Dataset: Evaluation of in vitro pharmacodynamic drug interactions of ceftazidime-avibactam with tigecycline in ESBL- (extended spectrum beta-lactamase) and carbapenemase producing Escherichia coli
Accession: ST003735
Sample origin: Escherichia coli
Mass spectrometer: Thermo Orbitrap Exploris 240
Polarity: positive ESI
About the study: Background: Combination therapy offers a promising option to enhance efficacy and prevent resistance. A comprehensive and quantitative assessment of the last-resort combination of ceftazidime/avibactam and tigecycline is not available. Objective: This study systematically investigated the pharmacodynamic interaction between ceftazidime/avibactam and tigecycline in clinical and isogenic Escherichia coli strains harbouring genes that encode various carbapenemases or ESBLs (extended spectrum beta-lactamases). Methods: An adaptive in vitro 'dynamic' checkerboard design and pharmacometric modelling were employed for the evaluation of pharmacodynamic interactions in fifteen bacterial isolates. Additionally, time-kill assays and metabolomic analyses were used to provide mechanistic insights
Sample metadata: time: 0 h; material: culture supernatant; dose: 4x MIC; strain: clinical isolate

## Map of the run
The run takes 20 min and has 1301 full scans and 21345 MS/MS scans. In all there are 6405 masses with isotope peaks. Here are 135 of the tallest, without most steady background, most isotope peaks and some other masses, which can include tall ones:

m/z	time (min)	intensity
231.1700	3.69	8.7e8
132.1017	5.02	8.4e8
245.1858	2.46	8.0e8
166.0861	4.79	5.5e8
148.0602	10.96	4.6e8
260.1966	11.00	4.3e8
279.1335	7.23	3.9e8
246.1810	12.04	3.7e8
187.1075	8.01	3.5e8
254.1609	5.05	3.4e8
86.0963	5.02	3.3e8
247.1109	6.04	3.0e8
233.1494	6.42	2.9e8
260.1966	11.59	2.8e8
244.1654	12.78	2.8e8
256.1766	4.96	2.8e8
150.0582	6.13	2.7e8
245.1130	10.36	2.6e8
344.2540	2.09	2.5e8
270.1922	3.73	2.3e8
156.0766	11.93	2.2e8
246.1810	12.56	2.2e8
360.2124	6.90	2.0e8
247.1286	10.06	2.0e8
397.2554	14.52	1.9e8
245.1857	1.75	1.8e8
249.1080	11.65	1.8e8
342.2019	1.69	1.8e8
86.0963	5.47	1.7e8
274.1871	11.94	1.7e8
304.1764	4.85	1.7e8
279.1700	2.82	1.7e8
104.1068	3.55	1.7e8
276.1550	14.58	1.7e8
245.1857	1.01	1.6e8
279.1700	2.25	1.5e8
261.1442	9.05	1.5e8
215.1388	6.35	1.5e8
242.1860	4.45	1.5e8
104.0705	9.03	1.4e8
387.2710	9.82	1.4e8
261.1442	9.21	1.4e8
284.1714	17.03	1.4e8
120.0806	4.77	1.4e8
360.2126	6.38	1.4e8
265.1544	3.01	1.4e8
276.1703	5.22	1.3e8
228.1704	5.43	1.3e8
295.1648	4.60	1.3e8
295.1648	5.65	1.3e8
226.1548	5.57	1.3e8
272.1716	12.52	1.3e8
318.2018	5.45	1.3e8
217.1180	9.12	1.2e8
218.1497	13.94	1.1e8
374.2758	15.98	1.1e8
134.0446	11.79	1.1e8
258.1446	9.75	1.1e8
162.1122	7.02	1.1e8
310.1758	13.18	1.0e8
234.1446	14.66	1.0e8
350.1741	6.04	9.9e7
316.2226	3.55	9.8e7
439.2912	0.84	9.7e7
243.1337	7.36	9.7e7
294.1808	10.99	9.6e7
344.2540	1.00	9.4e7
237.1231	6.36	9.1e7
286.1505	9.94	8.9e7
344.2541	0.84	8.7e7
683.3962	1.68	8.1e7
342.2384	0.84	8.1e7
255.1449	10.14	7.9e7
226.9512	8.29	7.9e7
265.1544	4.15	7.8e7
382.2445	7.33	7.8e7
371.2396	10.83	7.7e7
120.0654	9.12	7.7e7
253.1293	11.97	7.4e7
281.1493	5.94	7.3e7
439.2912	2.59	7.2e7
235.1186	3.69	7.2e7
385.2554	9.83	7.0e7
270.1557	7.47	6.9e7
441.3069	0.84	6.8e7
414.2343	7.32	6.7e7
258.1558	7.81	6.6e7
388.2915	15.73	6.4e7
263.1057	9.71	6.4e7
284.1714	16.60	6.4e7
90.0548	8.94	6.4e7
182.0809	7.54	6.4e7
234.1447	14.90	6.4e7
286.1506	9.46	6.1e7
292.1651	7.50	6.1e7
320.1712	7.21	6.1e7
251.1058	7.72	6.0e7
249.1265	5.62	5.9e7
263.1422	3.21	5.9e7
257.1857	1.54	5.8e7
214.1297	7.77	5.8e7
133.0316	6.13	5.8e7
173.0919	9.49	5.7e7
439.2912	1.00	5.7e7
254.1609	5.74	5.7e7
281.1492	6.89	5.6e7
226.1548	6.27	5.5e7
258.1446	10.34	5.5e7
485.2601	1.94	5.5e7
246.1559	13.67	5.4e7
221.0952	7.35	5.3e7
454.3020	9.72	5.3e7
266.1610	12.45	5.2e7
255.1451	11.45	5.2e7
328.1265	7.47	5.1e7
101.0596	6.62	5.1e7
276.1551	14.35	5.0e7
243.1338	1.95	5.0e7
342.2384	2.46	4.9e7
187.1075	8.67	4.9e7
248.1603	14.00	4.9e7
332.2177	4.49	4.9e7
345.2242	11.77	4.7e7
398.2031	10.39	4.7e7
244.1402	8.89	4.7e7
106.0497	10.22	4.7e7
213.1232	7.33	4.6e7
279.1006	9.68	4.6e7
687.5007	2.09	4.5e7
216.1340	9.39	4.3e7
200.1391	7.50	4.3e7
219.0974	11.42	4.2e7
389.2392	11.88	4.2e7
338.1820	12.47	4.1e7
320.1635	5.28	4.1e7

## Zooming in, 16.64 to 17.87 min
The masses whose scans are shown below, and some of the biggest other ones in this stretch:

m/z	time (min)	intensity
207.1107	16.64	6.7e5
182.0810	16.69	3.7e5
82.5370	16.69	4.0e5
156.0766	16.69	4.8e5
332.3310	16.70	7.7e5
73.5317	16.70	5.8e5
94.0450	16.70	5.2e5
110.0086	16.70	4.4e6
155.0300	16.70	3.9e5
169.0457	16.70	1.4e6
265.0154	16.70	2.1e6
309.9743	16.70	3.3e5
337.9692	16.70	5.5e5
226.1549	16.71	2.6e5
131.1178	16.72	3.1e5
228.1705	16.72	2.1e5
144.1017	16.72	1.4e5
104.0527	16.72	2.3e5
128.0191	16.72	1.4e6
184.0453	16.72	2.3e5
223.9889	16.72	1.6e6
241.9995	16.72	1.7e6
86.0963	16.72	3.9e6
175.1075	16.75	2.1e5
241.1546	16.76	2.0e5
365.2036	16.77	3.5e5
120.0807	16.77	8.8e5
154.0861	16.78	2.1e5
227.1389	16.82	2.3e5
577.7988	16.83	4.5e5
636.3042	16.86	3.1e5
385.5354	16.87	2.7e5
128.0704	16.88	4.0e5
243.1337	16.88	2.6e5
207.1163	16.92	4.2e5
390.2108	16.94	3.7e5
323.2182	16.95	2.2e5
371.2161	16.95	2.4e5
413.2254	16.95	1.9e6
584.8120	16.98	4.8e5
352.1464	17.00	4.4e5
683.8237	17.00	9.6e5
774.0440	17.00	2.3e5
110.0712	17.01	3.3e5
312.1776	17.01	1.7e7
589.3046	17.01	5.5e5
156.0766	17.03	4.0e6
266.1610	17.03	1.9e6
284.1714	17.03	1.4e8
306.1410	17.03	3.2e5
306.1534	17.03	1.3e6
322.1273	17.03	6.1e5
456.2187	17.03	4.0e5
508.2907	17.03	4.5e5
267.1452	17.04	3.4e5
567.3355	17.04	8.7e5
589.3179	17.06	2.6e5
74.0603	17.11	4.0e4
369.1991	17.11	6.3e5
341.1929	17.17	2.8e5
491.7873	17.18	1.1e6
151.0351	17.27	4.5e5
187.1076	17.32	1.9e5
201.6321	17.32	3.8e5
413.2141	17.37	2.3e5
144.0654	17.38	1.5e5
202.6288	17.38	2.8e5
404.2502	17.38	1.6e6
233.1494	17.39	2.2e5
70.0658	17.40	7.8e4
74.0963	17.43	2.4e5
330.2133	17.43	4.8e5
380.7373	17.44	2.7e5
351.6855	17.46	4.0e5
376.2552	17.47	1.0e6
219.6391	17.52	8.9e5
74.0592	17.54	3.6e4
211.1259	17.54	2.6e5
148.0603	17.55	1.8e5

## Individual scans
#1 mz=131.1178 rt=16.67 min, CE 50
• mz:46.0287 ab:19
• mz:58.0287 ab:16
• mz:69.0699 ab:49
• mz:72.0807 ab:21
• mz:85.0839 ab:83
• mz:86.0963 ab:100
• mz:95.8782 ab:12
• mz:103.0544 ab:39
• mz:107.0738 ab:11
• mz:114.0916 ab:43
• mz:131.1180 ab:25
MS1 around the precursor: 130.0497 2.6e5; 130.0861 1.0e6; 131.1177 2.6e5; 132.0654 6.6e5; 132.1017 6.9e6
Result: C6H15N2O+; most likely C6H14N2O as [M+H]+. No structure assigned. Confidence 0.96. Class: Carboxylic acids and derivatives.
Ranked candidates for C6H14N2O [M+H]+: N-(5-aminopentyl)formamide, NCCCCCNC=O, p=0.45; other, p=0.55
Peak assignments: 46.0287 = CH4NO+; 58.0287 = C2H4NO+; 69.0699 = C5H9+; 72.0807 = C4H10N+; 86.0963 = C5H12N+; 114.0916 = C6H12NO+; 131.1180 = C6H15N2O+ precursor

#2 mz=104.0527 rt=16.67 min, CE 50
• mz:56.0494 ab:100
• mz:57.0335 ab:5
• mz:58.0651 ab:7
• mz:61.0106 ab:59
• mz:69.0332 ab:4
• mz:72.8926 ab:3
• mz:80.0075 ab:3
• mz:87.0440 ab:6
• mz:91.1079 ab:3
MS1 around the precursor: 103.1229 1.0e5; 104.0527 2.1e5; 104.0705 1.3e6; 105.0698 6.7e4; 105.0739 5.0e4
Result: Composition C4H10NS+; not identified further. May be an in-source fragment. Confidence 1.00.
Peak assignments: 56.0494 = C3H6N+; 58.0651 = C3H8N+; 61.0106 = C2H5S+

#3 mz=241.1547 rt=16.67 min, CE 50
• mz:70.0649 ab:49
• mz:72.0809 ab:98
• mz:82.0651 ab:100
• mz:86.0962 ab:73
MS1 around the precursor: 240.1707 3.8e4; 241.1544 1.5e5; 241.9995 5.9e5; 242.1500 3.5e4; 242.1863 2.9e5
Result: Composition C12H21N2O3+; not identified further. Confidence 1.00. Class: Carboxylic acids and derivatives.
Peak assignments: 70.0649 = C4H8N+; 72.0809 = C4H10N+; 82.0651 = C5H8N+; 86.0962 = C5H12N+

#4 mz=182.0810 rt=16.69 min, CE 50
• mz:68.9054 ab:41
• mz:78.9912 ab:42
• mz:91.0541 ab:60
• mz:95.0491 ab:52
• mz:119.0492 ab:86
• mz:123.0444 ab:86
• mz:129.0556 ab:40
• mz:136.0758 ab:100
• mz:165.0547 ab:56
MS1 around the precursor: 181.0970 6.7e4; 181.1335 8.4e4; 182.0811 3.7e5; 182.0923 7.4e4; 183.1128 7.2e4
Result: Tentative: Tyrosine (C9H11NO3, [M+H]+), C(c1ccc(O)cc1)C(N)C(=O)O, or a close isomer.
Peak assignments: 91.0541 = C7H7+; 95.0491 = C6H7O+; 119.0492 = C8H7O+; 123.0444 = C7H7O2+; 136.0758 = C8H10NO+; 165.0547 = C9H9O3+

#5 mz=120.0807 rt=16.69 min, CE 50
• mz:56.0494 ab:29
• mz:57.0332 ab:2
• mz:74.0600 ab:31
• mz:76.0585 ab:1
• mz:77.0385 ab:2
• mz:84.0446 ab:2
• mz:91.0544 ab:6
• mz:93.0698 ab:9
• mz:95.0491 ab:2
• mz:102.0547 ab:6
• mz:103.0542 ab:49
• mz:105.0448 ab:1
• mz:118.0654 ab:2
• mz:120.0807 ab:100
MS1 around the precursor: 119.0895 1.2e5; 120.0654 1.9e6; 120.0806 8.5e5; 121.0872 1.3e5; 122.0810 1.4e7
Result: Composition C8H10N+; not identified further. May be an in-source fragment. Confidence 1.00.
Peak assignments: 56.0494 = C3H6N+; 77.0385 = C6H5+; 91.0544 = C7H7+; 93.0698 = C7H9+; 103.0542 = C8H7+; 120.0807 = C8H10N+ precursor

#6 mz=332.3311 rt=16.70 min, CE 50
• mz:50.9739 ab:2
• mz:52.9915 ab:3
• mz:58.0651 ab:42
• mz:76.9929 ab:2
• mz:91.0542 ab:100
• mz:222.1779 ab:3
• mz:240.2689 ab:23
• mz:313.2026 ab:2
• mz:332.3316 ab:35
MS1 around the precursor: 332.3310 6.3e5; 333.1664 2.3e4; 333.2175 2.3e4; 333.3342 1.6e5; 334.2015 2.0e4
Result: Composition C23H42N+; not identified further. Confidence 1.00. Class: Benzene and substituted derivatives.
Peak assignments: 58.0651 = C3H8N+; 91.0542 = C7H7+; 240.2689 = C16H34N+; 332.3316 = C23H42N+ precursor

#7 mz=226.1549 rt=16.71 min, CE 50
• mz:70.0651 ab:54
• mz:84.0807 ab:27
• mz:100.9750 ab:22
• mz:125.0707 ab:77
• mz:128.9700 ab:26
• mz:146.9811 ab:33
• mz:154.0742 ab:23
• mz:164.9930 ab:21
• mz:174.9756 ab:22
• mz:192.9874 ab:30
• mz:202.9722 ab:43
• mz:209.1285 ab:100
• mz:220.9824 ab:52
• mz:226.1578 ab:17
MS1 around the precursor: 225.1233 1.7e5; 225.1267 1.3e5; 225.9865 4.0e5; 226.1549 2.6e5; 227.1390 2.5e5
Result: C11H20N3O2+; most likely C11H19N3O2 as [M+H]+. No structure assigned. Confidence 0.97. Class: Carboxylic acids and derivatives.
Ranked candidates for C11H19N3O2 [M+H]+: NCCCCC1NC(=O)C2CCCN2C1=O, p=0.31; other, p=0.69
Peak assignments: 70.0651 = C4H8N+; 84.0807 = C5H10N+; 125.0707 = C6H9N2O+; 154.0742 = C7H10N2O2+•; 209.1285 = C11H17N2O2+

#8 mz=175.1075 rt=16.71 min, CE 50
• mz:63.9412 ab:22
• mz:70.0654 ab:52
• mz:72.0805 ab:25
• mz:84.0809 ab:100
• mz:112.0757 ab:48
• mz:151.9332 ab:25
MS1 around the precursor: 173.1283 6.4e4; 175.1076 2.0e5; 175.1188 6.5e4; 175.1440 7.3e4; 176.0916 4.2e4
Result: Composition C7H15N2O3+; not identified further. Confidence 0.99. Class: Carboxylic acids and derivatives.
Ranked candidates for C7H14N2O3 [M+H]+: N-epsilon-Formyl-L-lysine, NC(CCCCNC=O)C(=O)O, p=0.20; other, p=0.80
Peak assignments: 70.0654 = C4H8N+; 72.0805 = C4H10N+; 84.0809 = C5H10N+; 112.0757 = C6H10NO+

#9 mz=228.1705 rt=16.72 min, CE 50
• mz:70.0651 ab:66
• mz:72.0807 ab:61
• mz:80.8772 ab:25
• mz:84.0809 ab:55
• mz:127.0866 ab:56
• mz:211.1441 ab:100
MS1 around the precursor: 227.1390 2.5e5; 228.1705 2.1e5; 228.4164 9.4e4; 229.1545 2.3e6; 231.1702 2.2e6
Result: Composition C11H22N3O2+; not identified further. Confidence 0.97.
Peak assignments: 70.0651 = C4H8N+; 72.0807 = C4H10N+; 84.0809 = C5H10N+; 127.0866 = C6H11N2O+; 211.1441 = C11H19N2O2+

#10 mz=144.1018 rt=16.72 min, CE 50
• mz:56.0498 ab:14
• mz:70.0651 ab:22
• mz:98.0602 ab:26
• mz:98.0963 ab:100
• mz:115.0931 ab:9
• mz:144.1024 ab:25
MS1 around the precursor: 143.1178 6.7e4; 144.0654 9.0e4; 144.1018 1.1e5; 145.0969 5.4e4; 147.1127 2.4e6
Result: Composition C7H14NO2+; not identified further. Confidence 1.00. Class: Carboxylic acids and derivatives.
Peak assignments: 56.0498 = C3H6N+; 70.0651 = C4H8N+; 98.0602 = C5H8NO+; 98.0963 = C6H12N+; 144.1024 = C7H14NO2+ precursor

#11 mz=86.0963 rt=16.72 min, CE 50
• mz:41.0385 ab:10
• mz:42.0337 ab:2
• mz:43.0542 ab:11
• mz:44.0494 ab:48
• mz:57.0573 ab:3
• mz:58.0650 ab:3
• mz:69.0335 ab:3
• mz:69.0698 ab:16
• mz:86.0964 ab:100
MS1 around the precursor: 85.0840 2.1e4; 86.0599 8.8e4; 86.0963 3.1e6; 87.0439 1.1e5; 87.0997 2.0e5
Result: Composition C5H12N+; not identified further. May be an in-source fragment. Confidence 1.00.
Peak assignments: 41.0385 = C3H5+; 42.0337 = C2H4N+; 43.0542 = C3H7+; 44.0494 = C2H6N+; 58.0650 = C3H8N+; 69.0698 = C5H9+; 86.0964 = C5H12N+ precursor

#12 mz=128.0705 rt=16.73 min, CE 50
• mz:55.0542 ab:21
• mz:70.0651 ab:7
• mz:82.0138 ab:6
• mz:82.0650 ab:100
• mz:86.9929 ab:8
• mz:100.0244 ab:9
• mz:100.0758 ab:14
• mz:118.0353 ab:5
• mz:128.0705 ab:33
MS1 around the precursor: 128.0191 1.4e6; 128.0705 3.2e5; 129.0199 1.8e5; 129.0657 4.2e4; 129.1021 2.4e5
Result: Composition C6H10NO2+; not identified further. Confidence 1.00.
Ranked candidates: O=C(O)C1=NCCCC1 as [M+H]+, p=0.31; Isoguvacine, O=C(O)C1=CCNCC1 as [M+H]+, p=0.07; O=C(O)C1CCC(O)CN1 as [M+H-H2O]+, p=0.04; 4-Methylene-proline, C=C1CNC(C(=O)O)C1 as [M+H]+, p=0.04; other, p=0.54
Peak assignments: 55.0542 = C4H7+; 70.0651 = C4H8N+; 82.0650 = C5H8N+; 100.0758 = C5H10NO+; 128.0705 = C6H10NO2+ precursor

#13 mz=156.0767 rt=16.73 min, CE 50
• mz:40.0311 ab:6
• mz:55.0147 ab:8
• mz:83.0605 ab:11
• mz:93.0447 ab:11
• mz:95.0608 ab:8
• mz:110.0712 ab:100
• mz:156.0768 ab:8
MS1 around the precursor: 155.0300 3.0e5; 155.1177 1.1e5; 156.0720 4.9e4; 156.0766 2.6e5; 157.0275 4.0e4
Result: Composition C6H10N3O2+; not identified further. Confidence 1.00. Class: Carboxylic acids and derivatives. May be an in-source fragment.
Peak assignments: 83.0605 = C4H7N2+; 93.0447 = C5H5N2+; 95.0608 = C5H7N2+; 110.0712 = C5H8N3+; 156.0768 = C6H10N3O2+ precursor

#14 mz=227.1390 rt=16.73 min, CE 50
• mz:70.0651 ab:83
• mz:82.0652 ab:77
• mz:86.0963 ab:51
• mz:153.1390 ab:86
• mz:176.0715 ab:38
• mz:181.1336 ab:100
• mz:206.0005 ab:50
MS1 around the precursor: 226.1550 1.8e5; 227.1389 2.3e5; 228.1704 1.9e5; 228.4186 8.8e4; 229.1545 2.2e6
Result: C11H19N2O3+; most likely C11H18N2O3 as [M+H]+. No structure assigned. Confidence 0.92. Class: Carboxylic acids and derivatives.
Peak assignments: 70.0651 = C4H8N+; 82.0652 = C5H8N+; 86.0963 = C5H12N+; 153.1390 = C9H17N2+; 181.1336 = C10H17N2O+

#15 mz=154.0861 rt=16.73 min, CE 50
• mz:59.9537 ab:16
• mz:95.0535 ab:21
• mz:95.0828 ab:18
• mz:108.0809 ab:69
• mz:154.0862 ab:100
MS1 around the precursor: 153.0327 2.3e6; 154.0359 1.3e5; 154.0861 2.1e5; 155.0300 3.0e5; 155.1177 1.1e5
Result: Composition C8H12NO2+; not identified further. Confidence 0.99.
Ranked candidates for C8H11NO2 [M+H]+: 2-(1,4-dimethylpyrrol-2-yl)acetic acid, Cc1cc(CC(=O)O)n(C)c1, p=0.16; other, p=0.84
Peak assignments: 108.0809 = C7H10N+; 154.0862 = C8H12NO2+ precursor

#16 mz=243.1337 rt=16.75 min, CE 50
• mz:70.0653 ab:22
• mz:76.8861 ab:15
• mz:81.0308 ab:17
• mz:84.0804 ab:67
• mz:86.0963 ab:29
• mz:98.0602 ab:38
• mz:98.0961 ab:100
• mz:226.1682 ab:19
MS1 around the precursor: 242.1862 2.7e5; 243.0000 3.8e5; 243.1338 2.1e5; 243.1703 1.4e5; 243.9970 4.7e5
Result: Composition C11H19N2O4+; not identified further. Confidence 0.99.
Peak assignments: 70.0653 = C4H8N+; 84.0804 = C5H10N+; 86.0963 = C5H12N+; 98.0602 = C5H8NO+; 98.0961 = C6H12N+

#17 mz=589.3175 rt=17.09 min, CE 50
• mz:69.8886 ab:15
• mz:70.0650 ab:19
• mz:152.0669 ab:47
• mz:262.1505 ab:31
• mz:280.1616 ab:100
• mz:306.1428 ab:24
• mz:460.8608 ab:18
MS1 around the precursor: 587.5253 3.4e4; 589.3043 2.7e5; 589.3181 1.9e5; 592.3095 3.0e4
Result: C24H42N10NaO6+; most likely C12H21N5O3 as [2M+Na]+. No structure assigned. This ion alone may not settle the call. Confidence 0.91.
Peak assignments: 70.0650 = C4H8N+; 280.1616 = C9H22N5O5+

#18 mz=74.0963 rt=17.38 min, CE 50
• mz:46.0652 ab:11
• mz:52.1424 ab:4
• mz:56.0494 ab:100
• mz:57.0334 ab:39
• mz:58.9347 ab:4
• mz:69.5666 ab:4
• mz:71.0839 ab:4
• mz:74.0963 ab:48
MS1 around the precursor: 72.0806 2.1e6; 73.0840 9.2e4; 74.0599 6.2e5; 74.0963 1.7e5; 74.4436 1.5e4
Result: Ion formula probably C4H12N+. The spectrum may be mixed.

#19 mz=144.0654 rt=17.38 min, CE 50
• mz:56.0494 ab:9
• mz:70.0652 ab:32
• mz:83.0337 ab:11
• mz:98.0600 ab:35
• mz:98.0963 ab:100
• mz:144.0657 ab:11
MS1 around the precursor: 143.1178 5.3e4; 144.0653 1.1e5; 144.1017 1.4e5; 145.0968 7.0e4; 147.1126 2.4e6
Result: Losses from the precursor: CH2O2 to 98.0600, C2H2O3 to 70.0652. Small ions: 98.0600 C5H8NO+, 70.0652 C4H8N+, 56.0494 C3H6N+. Commonly read as 70.0652 (proline immonium), though other structures fit. The spectrum may be mixed.

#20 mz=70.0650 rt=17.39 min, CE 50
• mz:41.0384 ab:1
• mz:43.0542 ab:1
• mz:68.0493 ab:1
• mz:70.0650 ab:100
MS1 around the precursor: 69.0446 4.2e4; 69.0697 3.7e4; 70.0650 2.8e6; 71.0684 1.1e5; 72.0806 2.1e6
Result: Composition C4H8N+; not identified further. Confidence 0.99.
Peak assignments: 41.0384 = C3H5+; 43.0542 = C3H7+; 70.0650 = C4H8N+ precursor

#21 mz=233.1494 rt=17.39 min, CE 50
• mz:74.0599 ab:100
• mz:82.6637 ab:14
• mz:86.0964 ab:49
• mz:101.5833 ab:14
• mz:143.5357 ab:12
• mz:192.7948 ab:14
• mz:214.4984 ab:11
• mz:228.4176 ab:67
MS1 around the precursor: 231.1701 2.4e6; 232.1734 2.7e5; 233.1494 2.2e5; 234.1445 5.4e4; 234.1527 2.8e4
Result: Composition C10H21N2O4+; not identified further. Confidence 0.99. Class: Carboxylic acids and derivatives.
Peak assignments: 74.0599 = C3H8NO+; 86.0964 = C5H12N+

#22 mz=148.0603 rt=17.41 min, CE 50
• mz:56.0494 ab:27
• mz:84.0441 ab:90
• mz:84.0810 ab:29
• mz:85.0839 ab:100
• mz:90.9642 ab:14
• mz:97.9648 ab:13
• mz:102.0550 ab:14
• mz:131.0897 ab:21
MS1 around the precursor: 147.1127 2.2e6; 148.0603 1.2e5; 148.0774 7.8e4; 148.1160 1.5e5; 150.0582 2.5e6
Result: Composition C5H10NO4+; not identified further. The spectrum may be mixed.

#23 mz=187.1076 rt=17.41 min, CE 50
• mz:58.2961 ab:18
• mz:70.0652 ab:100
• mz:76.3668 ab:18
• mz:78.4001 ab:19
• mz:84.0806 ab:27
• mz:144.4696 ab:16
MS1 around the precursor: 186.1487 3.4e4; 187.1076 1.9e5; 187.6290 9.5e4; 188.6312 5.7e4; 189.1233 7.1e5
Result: C8H15N2O3+; most likely C8H14N2O3 as [M+H]+. No structure assigned. Confidence 0.85.
Ranked candidates for C8H14N2O3 [M+H]+: Alanyl-proline, CC(N)C(=O)N1CCCC1C(=O)O, p=0.23; H-pro-ala-oh, CC(NC(=O)C1CCCN1)C(=O)O, p=0.03; other, p=0.74
Peak assignments: 70.0652 = C4H8N+; 84.0806 = C5H10N+

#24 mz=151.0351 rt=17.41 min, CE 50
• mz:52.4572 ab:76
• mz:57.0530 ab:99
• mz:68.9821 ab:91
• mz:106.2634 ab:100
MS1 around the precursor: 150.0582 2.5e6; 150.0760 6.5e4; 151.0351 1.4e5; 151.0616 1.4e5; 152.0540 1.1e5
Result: Reads as magnesium adduct ion (MgC5H7N2O2+). A better scan would help confirm this. Confidence 0.71. The spectrum may be mixed.

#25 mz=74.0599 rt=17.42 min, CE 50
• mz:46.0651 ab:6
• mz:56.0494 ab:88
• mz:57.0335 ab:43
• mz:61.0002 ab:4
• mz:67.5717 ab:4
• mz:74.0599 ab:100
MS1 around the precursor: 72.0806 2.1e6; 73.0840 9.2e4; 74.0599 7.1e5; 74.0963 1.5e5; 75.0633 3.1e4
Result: C3H8NO+; most likely C3H7NO as [M+H]+. No structure assigned. Confidence 0.89.
Ranked candidates for C3H7NO [M+H]+: Aminoacetone, CC(=O)CN, p=0.39; Propanamide, CCC(N)=O, p=0.09; 2-aminoprop-2-en-1-ol, C=C(N)CO, p=0.03; other, p=0.49
Peak assignments: 46.0651 = C2H8N+; 56.0494 = C3H6N+; 57.0335 = C3H5O+; 74.0599 = C3H8NO+ precursor

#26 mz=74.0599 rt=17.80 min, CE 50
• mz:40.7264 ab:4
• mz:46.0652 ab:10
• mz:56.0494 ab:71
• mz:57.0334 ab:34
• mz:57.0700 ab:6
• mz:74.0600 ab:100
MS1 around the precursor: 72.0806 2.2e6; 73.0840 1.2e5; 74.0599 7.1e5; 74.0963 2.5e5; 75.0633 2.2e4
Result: C3H8NO+; most likely C3H7NO as [M+H]+. No structure assigned. Confidence 0.89.
Ranked candidates for C3H7NO [M+H]+: Aminoacetone, CC(=O)CN, p=0.39; Propanamide, CCC(N)=O, p=0.09; 2-aminoprop-2-en-1-ol, C=C(N)CO, p=0.03; other, p=0.49
Peak assignments: 46.0652 = C2H8N+; 56.0494 = C3H6N+; 57.0334 = C3H5O+; 74.0600 = C3H8NO+ precursor

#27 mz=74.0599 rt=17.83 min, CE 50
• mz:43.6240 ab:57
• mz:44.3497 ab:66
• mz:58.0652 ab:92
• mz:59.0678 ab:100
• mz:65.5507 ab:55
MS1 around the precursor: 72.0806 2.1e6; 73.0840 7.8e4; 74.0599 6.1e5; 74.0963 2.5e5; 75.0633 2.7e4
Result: Composition C3H8NO+; not identified further. A better scan would help confirm this. Much of the strong signal is not assigned to this ion.

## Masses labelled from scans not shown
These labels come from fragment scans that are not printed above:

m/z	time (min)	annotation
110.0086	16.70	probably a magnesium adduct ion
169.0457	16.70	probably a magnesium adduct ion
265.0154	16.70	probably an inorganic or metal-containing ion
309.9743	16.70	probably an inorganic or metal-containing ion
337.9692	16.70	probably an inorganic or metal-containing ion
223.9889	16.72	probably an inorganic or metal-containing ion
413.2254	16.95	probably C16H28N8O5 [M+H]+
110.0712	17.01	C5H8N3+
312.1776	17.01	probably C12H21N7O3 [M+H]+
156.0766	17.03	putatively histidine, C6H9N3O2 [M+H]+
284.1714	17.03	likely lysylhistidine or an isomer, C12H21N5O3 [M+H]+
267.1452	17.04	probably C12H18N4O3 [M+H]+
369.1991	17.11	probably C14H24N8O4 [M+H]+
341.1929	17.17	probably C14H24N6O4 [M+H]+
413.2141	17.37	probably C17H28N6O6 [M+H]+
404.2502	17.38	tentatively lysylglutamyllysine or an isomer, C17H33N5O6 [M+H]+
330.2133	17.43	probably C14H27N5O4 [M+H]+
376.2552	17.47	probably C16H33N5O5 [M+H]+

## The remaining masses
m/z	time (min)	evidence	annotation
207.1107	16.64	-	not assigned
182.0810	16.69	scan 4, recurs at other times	tentatively Tyrosine or an isomer, C9H11NO3 [M+H]+ (perhaps background, or a peak's tail)
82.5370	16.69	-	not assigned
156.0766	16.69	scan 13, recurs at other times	C6H10N3O2+ (perhaps background, or a peak's tail)
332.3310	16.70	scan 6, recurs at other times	C23H42N+ (perhaps background, or a peak's tail)
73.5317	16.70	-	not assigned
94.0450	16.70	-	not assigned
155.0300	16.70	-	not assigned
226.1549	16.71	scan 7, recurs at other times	probably C11H19N3O2 [M+H]+ (perhaps background, or a peak's tail)
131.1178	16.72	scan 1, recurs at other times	probably C6H14N2O [M+H]+ (perhaps background, or a peak's tail)
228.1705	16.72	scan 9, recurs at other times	C11H22N3O2+ (perhaps background, or a peak's tail)
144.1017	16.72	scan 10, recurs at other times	C7H14NO2+ (perhaps background, or a peak's tail)
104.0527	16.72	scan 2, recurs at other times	C4H10NS+ (perhaps background, or a peak's tail)
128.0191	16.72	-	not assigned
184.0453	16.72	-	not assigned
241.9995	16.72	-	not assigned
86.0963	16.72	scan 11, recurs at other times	C5H12N+ (perhaps background, or a peak's tail)
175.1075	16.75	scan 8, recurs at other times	C7H15N2O3+ (perhaps background, or a peak's tail)
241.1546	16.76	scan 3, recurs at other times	C12H21N2O3+ (perhaps background, or a peak's tail)
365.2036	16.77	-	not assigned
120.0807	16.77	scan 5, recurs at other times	C8H10N+ (perhaps background, or a peak's tail)
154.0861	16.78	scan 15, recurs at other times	C8H12NO2+ (perhaps background, or a peak's tail)
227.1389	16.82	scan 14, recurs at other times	probably C11H18N2O3 [M+H]+ (perhaps background, or a peak's tail)
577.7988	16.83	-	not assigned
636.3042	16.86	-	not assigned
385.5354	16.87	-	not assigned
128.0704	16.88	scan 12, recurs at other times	C6H10NO2+ (perhaps background, or a peak's tail)
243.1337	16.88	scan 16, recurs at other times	C11H19N2O4+ (perhaps background, or a peak's tail)
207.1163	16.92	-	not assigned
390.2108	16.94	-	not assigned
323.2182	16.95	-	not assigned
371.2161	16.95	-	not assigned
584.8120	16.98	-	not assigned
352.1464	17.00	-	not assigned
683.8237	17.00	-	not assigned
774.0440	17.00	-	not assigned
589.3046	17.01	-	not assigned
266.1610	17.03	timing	probably [M+H-H2O]+ of the molecule that gives 284.1714 (likely lysylhistidine or an isomer)
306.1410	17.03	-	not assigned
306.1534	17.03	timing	probably [M+Na]+ of the molecule that gives 284.1714 (likely lysylhistidine or an isomer)
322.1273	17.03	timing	probably [M+K]+ of the molecule that gives 284.1714 (likely lysylhistidine or an isomer)
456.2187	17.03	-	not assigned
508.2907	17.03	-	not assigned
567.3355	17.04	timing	probably [2M+H]+ of the molecule that gives 589.3179 (C12H21N5O3)
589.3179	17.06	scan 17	probably C12H21N5O3 [2M+Na]+
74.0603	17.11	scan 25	probably C3H7NO [M+H]+
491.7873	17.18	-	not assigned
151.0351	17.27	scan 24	probably a magnesium adduct ion
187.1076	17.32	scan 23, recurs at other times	probably C8H14N2O3 [M+H]+ (perhaps background, or a peak's tail)
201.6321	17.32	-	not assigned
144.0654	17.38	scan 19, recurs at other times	not assigned (perhaps background, or a peak's tail)
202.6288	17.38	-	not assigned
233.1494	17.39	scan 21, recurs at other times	C10H21N2O4+ (perhaps background, or a peak's tail)
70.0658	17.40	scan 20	C4H8N+
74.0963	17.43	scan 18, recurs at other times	tentatively C4H12N+ (the spectrum may be mixed) (perhaps background, or a peak's tail)
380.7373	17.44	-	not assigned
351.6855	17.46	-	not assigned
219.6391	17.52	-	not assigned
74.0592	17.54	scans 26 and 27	probably C3H7NO [M+H]+
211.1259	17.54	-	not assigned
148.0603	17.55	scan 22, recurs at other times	probably C5H10NO4+ (the spectrum may be mixed) (perhaps background, or a peak's tail)

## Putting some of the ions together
- At 17.03 min, 4 masses probably come from one molecule, likely lysylhistidine or an isomer (C12H21N5O3): 284.1714 [M+H]+, 306.1534 [M+Na]+, 322.1273 [M+K]+ and 266.1610 [M+H-H2O]+.
- At 17.06 min, 2 masses probably come from one molecule, C12H21N5O3: 589.3179 [2M+Na]+ and 567.3355 [2M+H]+.